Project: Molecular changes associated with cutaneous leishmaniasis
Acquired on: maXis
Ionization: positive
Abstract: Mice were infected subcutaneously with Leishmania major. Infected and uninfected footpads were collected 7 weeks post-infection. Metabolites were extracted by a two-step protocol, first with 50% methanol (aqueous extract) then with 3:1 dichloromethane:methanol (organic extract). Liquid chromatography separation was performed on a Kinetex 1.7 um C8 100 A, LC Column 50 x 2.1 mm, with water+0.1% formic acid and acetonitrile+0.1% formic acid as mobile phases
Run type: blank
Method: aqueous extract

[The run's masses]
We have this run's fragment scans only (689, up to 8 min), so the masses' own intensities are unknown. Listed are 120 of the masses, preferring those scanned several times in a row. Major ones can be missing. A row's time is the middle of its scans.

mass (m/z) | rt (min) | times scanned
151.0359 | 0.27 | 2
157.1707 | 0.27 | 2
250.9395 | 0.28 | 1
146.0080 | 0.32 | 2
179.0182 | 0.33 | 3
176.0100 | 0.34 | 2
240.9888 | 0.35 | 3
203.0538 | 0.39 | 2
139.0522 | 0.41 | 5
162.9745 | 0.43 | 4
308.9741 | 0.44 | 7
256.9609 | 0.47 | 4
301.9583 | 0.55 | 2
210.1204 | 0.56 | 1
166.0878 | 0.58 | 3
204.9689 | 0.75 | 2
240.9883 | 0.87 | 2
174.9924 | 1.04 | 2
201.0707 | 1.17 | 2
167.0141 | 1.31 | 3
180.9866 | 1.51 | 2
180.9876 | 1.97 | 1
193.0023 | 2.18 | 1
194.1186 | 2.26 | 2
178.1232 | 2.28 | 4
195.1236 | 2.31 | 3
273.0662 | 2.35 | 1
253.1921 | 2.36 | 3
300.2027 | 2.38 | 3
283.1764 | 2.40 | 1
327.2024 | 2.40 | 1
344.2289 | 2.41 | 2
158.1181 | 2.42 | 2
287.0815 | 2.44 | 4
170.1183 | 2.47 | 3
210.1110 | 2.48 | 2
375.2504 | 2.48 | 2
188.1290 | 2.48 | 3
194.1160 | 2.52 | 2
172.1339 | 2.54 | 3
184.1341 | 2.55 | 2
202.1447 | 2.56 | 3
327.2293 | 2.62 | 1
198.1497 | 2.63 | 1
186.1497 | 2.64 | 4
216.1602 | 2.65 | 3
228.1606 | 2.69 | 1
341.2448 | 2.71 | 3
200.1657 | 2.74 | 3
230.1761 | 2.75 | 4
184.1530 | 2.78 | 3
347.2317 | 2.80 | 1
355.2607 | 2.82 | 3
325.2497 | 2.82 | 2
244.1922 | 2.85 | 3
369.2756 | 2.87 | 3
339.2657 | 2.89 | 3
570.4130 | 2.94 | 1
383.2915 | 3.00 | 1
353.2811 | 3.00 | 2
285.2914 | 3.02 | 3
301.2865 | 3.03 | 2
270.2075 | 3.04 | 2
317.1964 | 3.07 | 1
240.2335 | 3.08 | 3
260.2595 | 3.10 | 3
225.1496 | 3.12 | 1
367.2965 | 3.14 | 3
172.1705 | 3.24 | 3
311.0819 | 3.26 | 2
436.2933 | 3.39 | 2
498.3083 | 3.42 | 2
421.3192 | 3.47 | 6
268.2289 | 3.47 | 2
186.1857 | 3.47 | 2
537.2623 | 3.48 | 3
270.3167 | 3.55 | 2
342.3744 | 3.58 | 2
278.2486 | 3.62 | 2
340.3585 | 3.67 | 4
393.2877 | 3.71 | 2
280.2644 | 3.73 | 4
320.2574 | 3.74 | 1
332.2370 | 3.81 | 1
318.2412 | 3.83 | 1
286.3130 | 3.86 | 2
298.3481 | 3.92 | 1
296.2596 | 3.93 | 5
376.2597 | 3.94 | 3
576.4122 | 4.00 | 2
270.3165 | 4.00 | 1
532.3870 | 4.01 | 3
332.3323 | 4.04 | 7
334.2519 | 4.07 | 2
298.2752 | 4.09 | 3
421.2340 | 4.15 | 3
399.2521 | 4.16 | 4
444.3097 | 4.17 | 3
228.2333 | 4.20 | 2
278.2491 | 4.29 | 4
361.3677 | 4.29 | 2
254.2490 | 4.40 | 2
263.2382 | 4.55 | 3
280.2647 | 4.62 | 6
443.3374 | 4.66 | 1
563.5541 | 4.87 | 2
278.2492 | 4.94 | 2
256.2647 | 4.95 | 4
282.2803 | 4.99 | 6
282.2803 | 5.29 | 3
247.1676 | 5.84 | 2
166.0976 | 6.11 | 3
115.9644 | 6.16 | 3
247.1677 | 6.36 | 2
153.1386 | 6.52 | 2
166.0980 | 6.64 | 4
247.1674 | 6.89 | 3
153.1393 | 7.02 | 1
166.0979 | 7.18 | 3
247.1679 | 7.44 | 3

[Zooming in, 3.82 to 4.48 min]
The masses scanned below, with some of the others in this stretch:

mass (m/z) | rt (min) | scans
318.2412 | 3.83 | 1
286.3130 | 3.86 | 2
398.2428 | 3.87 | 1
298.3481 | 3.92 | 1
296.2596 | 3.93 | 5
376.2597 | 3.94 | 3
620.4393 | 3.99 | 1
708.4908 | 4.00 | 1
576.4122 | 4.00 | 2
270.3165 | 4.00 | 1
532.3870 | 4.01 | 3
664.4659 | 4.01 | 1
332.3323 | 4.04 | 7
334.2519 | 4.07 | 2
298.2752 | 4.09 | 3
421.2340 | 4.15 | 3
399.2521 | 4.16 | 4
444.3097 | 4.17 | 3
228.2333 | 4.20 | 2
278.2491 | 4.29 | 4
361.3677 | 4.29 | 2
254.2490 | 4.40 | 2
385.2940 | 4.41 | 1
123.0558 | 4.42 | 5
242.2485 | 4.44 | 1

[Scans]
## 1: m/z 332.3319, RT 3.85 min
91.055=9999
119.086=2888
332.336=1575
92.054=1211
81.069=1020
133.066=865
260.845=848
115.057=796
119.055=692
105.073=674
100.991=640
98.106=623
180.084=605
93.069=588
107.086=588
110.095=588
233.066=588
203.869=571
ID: [M]+ of C23H42N; probably Benzyl-dimethyl-tetradecylammonium, CCCCCCCCCCCCCC[N+](C)(C)Cc1ccccc1 or a near isomer. Class: Benzene and substituted derivatives. This scan alone may not settle the call.
Annotated peaks:
- m/z 81.069 C6H9+
- m/z 91.055 C7H7+
- m/z 93.069 C7H9+
- m/z 107.086 C8H11+
- m/z 110.095 C7H12N+
- m/z 119.086 C9H11+

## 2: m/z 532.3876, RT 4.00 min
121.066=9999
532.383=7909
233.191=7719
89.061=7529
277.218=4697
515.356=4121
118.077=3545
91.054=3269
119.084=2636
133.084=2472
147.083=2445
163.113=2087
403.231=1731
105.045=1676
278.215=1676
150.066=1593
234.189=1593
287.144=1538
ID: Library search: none. Formula: undetermined. By mass alone: 89.061 C4H9O2+.

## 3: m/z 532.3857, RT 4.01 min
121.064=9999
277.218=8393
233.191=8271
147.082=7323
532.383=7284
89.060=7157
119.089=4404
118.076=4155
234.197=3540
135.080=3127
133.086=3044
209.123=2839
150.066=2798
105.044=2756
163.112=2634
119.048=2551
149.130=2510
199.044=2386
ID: Ion formula probably C28H54NO8+.
Annotated peaks:
- m/z 119.048 C8H7O+
- m/z 121.064 C8H9O+
- m/z 135.080 C9H11O+
- m/z 147.082 C10H11O+
- m/z 163.112 C11H15O+
- m/z 199.044 C5H11O8+
- m/z 233.191 C16H25O+
- m/z 277.218 C18H29O2+
- m/z 532.383 precursor

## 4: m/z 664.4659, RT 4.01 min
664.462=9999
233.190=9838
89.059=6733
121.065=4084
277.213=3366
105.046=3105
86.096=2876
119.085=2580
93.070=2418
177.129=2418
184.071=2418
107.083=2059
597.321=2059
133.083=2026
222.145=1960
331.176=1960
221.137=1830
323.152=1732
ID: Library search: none. Formula: undetermined. By mass alone: 89.059 C4H9O2+, 86.096 C5H12N+.

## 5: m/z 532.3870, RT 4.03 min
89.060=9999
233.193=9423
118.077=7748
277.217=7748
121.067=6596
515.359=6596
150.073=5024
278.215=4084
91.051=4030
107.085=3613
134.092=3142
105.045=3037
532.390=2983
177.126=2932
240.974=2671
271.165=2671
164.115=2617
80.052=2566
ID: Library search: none. Formula: undetermined. Losses from the precursor: NH3 to 515.359. By mass alone: 89.060 C4H9O2+.

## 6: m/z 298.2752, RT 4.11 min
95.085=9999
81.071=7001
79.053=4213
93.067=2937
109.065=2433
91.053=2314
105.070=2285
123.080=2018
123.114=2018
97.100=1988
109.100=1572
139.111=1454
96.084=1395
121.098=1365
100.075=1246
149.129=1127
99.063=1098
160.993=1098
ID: Ion formula C18H36NO2+; adduct and structure open.
Annotated peaks:
- m/z 79.053 C6H7+
- m/z 81.071 C6H9+
- m/z 91.053 C7H7+
- m/z 95.085 C7H11+
- m/z 97.100 C7H13+
- m/z 100.075 C5H10NO+
- m/z 105.070 C8H9+
- m/z 109.065 C7H9O+
- m/z 109.100 C8H13+
- m/z 123.080 C8H11O+
- m/z 139.111 C9H15O+

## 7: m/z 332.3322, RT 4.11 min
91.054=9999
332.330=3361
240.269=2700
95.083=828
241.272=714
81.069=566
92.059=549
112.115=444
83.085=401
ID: [M]+ of C23H42N; a weak lead is Benzyl-dimethyl-tetradecylammonium, CCCCCCCCCCCCCC[N+](C)(C)Cc1ccccc1 or something close to it. This scan alone may not settle the call.
Annotated peaks:
- m/z 81.069 C6H9+
- m/z 83.085 C6H11+
- m/z 91.054 C7H7+
- m/z 240.269 C16H34N+
- m/z 332.330 precursor

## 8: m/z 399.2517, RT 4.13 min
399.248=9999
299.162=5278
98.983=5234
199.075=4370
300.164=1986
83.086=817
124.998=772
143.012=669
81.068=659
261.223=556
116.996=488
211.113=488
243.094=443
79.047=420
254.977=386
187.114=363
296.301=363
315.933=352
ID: [M+H]+ of C18H39O7P; best candidate, uncertain: Tri(butoxyethyl)phosphate, CCCCOCCOP(=O)(OCCOCCCC)OCCOCCCC.
Annotated peaks:
- m/z 83.086 C6H11+
- m/z 98.983 H4O4P+
- m/z 187.114 C13H15O+
- m/z 299.162 C12H28O6P+
- m/z 399.248 precursor
Possible structures for C18H39O7P [M+H]+ (probability):
- Tri(butoxyethyl)phosphate, CCCCOCCOP(=O)(OCCOCCCC)OCCOCCCC (0.66)
- tris[1-(2-methylpropoxy)ethyl] phosphate, CC(C)COC(C)OP(=O)(OC(C)OCC(C)C)OC(C)OCC(C)C (0.10)
- something else (0.24)

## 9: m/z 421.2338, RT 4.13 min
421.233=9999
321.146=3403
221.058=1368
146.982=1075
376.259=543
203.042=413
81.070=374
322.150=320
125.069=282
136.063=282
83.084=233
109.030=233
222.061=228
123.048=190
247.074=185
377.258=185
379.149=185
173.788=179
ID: Comes out with scan 8, and the two masses fit one molecule, C18H39O7P, as [M+H]+ there and [M+Na]+ here. [M+Na]+ of C18H39O7P; best candidate, uncertain: Tri(butoxyethyl)phosphate, CCCCOCCOP(=O)(OCCOCCCC)OCCOCCCC.
Annotated peaks:
- m/z 81.070 C6H9+
- m/z 109.030 C6H5O2+
- m/z 146.982 C2H5NaO4P+
- m/z 247.074 C8H17NaO5P+
- m/z 321.146 C12H27NaO6P+
- m/z 421.233 precursor
Possible structures for C18H39O7P [M+Na]+ (probability):
- Tri(butoxyethyl)phosphate, CCCCOCCOP(=O)(OCCOCCCC)OCCOCCCC (0.76)
- something else (0.24)

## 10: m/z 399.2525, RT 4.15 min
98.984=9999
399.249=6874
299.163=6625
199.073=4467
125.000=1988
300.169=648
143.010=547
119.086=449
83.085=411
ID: Likely Tri(butoxyethyl)phosphate, CCCCOCCOP(=O)(OCCOCCCC)OCCOCCCC (C18H39O7P, [M+H]+).
Annotated peaks:
- m/z 83.085 C6H11+
- m/z 98.984 H4O4P+
- m/z 119.086 C9H11+
- m/z 125.000 C2H6O4P+
- m/z 143.010 C2H8O5P+
- m/z 299.163 C12H28O6P+
- m/z 399.249 precursor
Possible structures for C18H39O7P [M+H]+ (probability):
- Tri(butoxyethyl)phosphate, CCCCOCCOP(=O)(OCCOCCCC)OCCOCCCC (0.77)
- tris[1-(2-methylpropoxy)ethyl] phosphate, CC(C)COC(C)OP(=O)(OC(C)OCC(C)C)OC(C)OCC(C)C (0.08)
- tris(6-hydroxyhexyl) phosphate, O=P(OCCCCCCO)(OCCCCCCO)OCCCCCCO (0.04)
- something else (0.11)

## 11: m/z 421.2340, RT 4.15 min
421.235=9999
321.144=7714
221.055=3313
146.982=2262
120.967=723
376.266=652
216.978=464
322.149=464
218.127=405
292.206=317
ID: Comes out with scan 10, and together they fit one molecule, C18H39O7P, as [M+H]+ there and [M+Na]+ here. Level 3: C18H39O7P | [M+Na]+ | Tri(butoxyethyl)phosphate or isomer | CCCCOCCOP(=O)(OCCOCCCC)OCCOCCCC.
Annotated peaks:
- m/z 120.967 C2H2O4P+
- m/z 146.982 C2H5NaO4P+
- m/z 321.144 C12H27NaO6P+
- m/z 421.235 precursor

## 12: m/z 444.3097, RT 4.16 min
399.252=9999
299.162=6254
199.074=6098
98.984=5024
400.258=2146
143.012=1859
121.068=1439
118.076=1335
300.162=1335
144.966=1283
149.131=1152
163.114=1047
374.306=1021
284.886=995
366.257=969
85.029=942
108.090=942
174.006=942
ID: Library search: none. Formula: undetermined. Losses from the precursor: C2H7N to 399.252. By mass alone: 85.029 C4H5O2+.

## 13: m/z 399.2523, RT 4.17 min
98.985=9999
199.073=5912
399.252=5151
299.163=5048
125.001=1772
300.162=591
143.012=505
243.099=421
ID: Likely Tri(butoxyethyl)phosphate, CCCCOCCOP(=O)(OCCOCCCC)OCCOCCCC (C18H39O7P, [M+H]+).
Annotated peaks:
- m/z 98.985 H4O4P+
- m/z 125.001 C2H6O4P+
- m/z 199.073 C6H16O5P+
- m/z 243.099 C8H20O6P+
- m/z 299.163 C12H28O6P+
- m/z 399.252 precursor
Possible structures for C18H39O7P [M+H]+ (probability):
- Tri(butoxyethyl)phosphate, CCCCOCCOP(=O)(OCCOCCCC)OCCOCCCC (0.89)
- something else (0.11)

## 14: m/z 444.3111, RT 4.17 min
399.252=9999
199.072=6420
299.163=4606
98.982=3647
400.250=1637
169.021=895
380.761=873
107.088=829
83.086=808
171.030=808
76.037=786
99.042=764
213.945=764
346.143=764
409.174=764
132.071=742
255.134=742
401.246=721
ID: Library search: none. Formula: undetermined. Losses from the precursor: C2H7N to 399.252. By mass alone: 83.086 C6H11+.

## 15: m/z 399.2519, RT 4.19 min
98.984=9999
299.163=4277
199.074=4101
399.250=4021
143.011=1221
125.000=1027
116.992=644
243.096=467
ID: [M+H]+ of C18H39O7P; best candidate, uncertain: Tri(butoxyethyl)phosphate, CCCCOCCOP(=O)(OCCOCCCC)OCCOCCCC.
Annotated peaks:
- m/z 98.984 H4O4P+
- m/z 125.000 C2H6O4P+
- m/z 299.163 C12H28O6P+
- m/z 399.250 precursor
Possible structures for C18H39O7P [M+H]+ (probability):
- Tri(butoxyethyl)phosphate, CCCCOCCOP(=O)(OCCOCCCC)OCCOCCCC (0.61)
- tris[1-(2-methylpropoxy)ethyl] phosphate, CC(C)COC(C)OP(=O)(OC(C)OCC(C)C)OC(C)OCC(C)C (0.10)
- tris(3-hydroxyhexyl) phosphate, CCCC(O)CCOP(=O)(OCCC(O)CCC)OCCC(O)CCC (0.06)
- something else (0.23)

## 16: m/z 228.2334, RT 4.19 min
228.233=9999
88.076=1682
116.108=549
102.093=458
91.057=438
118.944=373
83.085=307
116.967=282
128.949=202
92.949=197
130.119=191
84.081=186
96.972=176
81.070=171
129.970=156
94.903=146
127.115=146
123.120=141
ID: Likely formula C14H29NO ([M+H]+, ion C14H30NO+).
Annotated peaks:
- m/z 81.070 C6H9+
- m/z 83.085 C6H11+
- m/z 84.081 C5H10N+
- m/z 88.076 C4H10NO+
- m/z 102.093 C5H12NO+
- m/z 116.108 C6H14NO+
- m/z 228.233 precursor

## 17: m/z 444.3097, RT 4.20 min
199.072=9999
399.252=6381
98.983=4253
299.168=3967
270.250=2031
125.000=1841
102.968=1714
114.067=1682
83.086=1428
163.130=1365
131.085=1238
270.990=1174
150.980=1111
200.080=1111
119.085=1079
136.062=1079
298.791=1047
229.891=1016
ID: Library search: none. Formula: undetermined. Losses from the precursor: C2H7N to 399.252. By mass alone: 83.086 C6H11+.

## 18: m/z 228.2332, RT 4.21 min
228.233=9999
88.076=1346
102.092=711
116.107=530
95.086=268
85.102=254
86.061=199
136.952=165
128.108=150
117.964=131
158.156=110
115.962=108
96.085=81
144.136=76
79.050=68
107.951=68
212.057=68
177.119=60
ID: [M+H]+ of C14H29NO; probably Tetradecanamide, CCCCCCCCCCCCCC(N)=O or a near isomer.
Annotated peaks:
- m/z 85.102 C6H13+
- m/z 86.061 C4H8NO+
- m/z 88.076 C4H10NO+
- m/z 95.086 C7H11+
- m/z 102.092 C5H12NO+
- m/z 116.107 C6H14NO+
- m/z 128.108 C7H14NO+
- m/z 228.233 precursor

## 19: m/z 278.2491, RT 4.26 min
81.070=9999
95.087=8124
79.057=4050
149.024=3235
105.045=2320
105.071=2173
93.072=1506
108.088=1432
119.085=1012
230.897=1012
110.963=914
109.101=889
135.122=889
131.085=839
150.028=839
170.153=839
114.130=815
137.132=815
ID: Ion formula probably C18H32NO+.
Annotated peaks:
- m/z 81.070 C6H9+
- m/z 95.087 C7H11+
- m/z 105.071 C8H9+
- m/z 109.101 C8H13+
- m/z 119.085 C9H11+
- m/z 131.085 C10H11+
- m/z 137.132 C10H17+
- m/z 170.153 C10H20NO+

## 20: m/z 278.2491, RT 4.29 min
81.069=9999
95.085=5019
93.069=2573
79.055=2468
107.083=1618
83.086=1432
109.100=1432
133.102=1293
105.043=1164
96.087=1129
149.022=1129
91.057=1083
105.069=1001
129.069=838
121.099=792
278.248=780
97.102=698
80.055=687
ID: Ion formula C18H32NO+; adduct and structure open.
Annotated peaks:
- m/z 79.055 C6H7+
- m/z 81.069 C6H9+
- m/z 83.086 C6H11+
- m/z 93.069 C7H9+
- m/z 95.085 C7H11+
- m/z 97.102 C7H13+
- m/z 105.069 C8H9+
- m/z 109.100 C8H13+
- m/z 129.069 C10H9+
- m/z 133.102 C10H13+
- m/z 278.248 precursor

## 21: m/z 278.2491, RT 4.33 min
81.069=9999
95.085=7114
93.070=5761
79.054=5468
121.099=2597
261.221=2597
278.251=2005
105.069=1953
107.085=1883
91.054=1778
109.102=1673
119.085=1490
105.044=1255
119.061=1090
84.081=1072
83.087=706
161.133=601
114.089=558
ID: Likely formula C18H31NO ([M+H]+, ion C18H32NO+).
Annotated peaks:
- m/z 79.054 C6H7+
- m/z 81.069 C6H9+
- m/z 83.087 C6H11+
- m/z 84.081 C5H10N+
- m/z 91.054 C7H7+
- m/z 93.070 C7H9+
- m/z 95.085 C7H11+
- m/z 105.069 C8H9+
- m/z 107.085 C8H11+
- m/z 109.102 C8H13+
- m/z 119.085 C9H11+
- m/z 161.133 C12H17+
- m/z 261.221 C18H29O+
- m/z 278.251 precursor

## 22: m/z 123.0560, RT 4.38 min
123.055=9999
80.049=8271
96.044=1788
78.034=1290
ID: Likely Nicotinamide, NC(=O)c1cccnc1 (C6H6N2O, [M+H]+). Class: Pyridines and derivatives.
Annotated peaks:
- m/z 78.034 C5H4N+
- m/z 80.049 C5H6N+
- m/z 96.044 C5H6NO+
- m/z 123.055 precursor
Possible structures for C6H6N2O [M+H]+ (probability):
- Nicotinamide, NC(=O)c1cccnc1 (0.90)
- something else (0.10)

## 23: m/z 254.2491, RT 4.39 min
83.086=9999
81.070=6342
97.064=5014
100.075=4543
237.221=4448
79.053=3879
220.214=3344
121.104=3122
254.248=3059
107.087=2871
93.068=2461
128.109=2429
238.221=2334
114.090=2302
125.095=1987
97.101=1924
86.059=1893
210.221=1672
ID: Tentatively the lipid FA 16:1 amide (C16H31NO, [M+H]+).
Annotated peaks:
- m/z 79.053 C6H7+
- m/z 81.070 C6H9+
- m/z 83.086 C6H11+
- m/z 86.059 C4H8NO+
- m/z 97.064 C6H9O+
- m/z 97.101 C7H13+
- m/z 100.075 C5H10NO+
- m/z 107.087 C8H11+
- m/z 114.090 C6H12NO+
- m/z 125.095 C8H13O+
- m/z 128.109 C7H14NO+
- m/z 210.221 C14H28N+
- m/z 237.221 C16H29O+
- m/z 254.248 precursor

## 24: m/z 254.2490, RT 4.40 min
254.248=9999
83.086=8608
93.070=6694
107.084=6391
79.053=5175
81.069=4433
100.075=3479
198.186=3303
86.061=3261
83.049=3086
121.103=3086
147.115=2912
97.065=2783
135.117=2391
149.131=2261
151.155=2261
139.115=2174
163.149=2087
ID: Ion formula probably C16H32NO+.
Annotated peaks:
- m/z 79.053 C6H7+
- m/z 81.069 C6H9+
- m/z 83.049 C5H7O+
- m/z 83.086 C6H11+
- m/z 86.061 C4H8NO+
- m/z 93.070 C7H9+
- m/z 97.065 C6H9O+
- m/z 100.075 C5H10NO+
- m/z 107.084 C8H11+
- m/z 121.103 C9H13+
- m/z 135.117 C10H15+
- m/z 198.186 C12H24NO+
- m/z 254.248 precursor

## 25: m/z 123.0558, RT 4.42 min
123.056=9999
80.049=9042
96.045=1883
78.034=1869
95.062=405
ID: Likely Nicotinamide, NC(=O)c1cccnc1 (C6H6N2O, [M+H]+).
Annotated peaks:
- m/z 78.034 C5H4N+
- m/z 80.049 C5H6N+
- m/z 95.062 C5H7N2+
- m/z 96.045 C5H6NO+
- m/z 123.056 precursor
Possible structures for C6H6N2O [M+H]+ (probability):
- Nicotinamide, NC(=O)c1cccnc1 (0.90)
- something else (0.10)

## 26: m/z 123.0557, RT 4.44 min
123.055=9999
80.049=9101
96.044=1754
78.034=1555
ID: Likely Nicotinamide, NC(=O)c1cccnc1 (C6H6N2O, [M+H]+).
Annotated peaks:
- m/z 78.034 C5H4N+
- m/z 80.049 C5H6N+
- m/z 96.044 C5H6NO+
- m/z 123.055 precursor
Possible structures for C6H6N2O [M+H]+ (probability):
- Nicotinamide, NC(=O)c1cccnc1 (0.89)
- something else (0.11)

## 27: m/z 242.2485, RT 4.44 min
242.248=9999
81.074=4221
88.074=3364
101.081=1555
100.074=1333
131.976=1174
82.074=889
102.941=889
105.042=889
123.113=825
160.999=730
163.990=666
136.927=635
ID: Ion formula probably C15H32NO+. This scan alone may not settle the call. Much of the strong signal is not assigned to this ion.

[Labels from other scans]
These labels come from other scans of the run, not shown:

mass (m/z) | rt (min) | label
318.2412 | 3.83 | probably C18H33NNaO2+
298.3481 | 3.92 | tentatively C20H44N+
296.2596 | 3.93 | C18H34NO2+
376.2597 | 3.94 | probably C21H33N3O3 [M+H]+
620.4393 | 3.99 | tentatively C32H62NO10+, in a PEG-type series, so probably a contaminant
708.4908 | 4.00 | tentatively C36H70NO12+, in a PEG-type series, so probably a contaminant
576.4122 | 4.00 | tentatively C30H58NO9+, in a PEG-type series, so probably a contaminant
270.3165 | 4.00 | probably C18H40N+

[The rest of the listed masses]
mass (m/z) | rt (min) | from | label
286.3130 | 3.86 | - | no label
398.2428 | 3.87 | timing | probably [M+Na]+ of the molecule that gives 376.2597 (C21H33N3O3)
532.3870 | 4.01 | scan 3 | tentatively C28H54NO8+, in a PEG-type series, so probably a contaminant
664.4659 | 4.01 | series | likely an ethoxylated polymer, one of a series with steps of C2H4O
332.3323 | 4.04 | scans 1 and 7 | likely Benzyl-dimethyl-tetradecylammonium or an isomer, C23H42N [M]+, usually a lab contaminant
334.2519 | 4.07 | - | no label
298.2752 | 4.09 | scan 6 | C18H36NO2+
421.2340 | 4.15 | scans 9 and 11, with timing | probably [M+Na]+ of the molecule that gives 399.2521 (likely Tri(butoxyethyl)phosphate), usually a lab contaminant
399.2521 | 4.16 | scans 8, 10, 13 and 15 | likely Tri(butoxyethyl)phosphate, C18H39O7P [M+H]+, usually a lab contaminant
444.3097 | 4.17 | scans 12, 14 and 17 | no label
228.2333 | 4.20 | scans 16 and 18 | likely Tetradecanamide or an isomer, C14H29NO [M+H]+, usually a lab contaminant
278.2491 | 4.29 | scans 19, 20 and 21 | probably C18H31NO [M+H]+
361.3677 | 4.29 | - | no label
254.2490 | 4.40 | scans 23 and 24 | tentatively FA 16:1 amide, C16H31NO [M+H]+
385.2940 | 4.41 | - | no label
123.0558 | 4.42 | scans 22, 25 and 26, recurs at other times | likely Nicotinamide, C6H6N2O [M+H]+ (perhaps background, or a peak's tail)
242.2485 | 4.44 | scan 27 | tentatively C15H32NO+ (the spectrum may be mixed)

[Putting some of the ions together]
- At 3.94 min, 2 masses probably come from one molecule, C21H33N3O3: 376.2597 [M+H]+ and 398.2428 [M+Na]+.
- At 4.16 min, 2 masses probably come from one molecule, likely Tri(butoxyethyl)phosphate (C18H39O7P), usually a lab contaminant: 399.2521 [M+H]+ and 421.2340 [M+Na]+.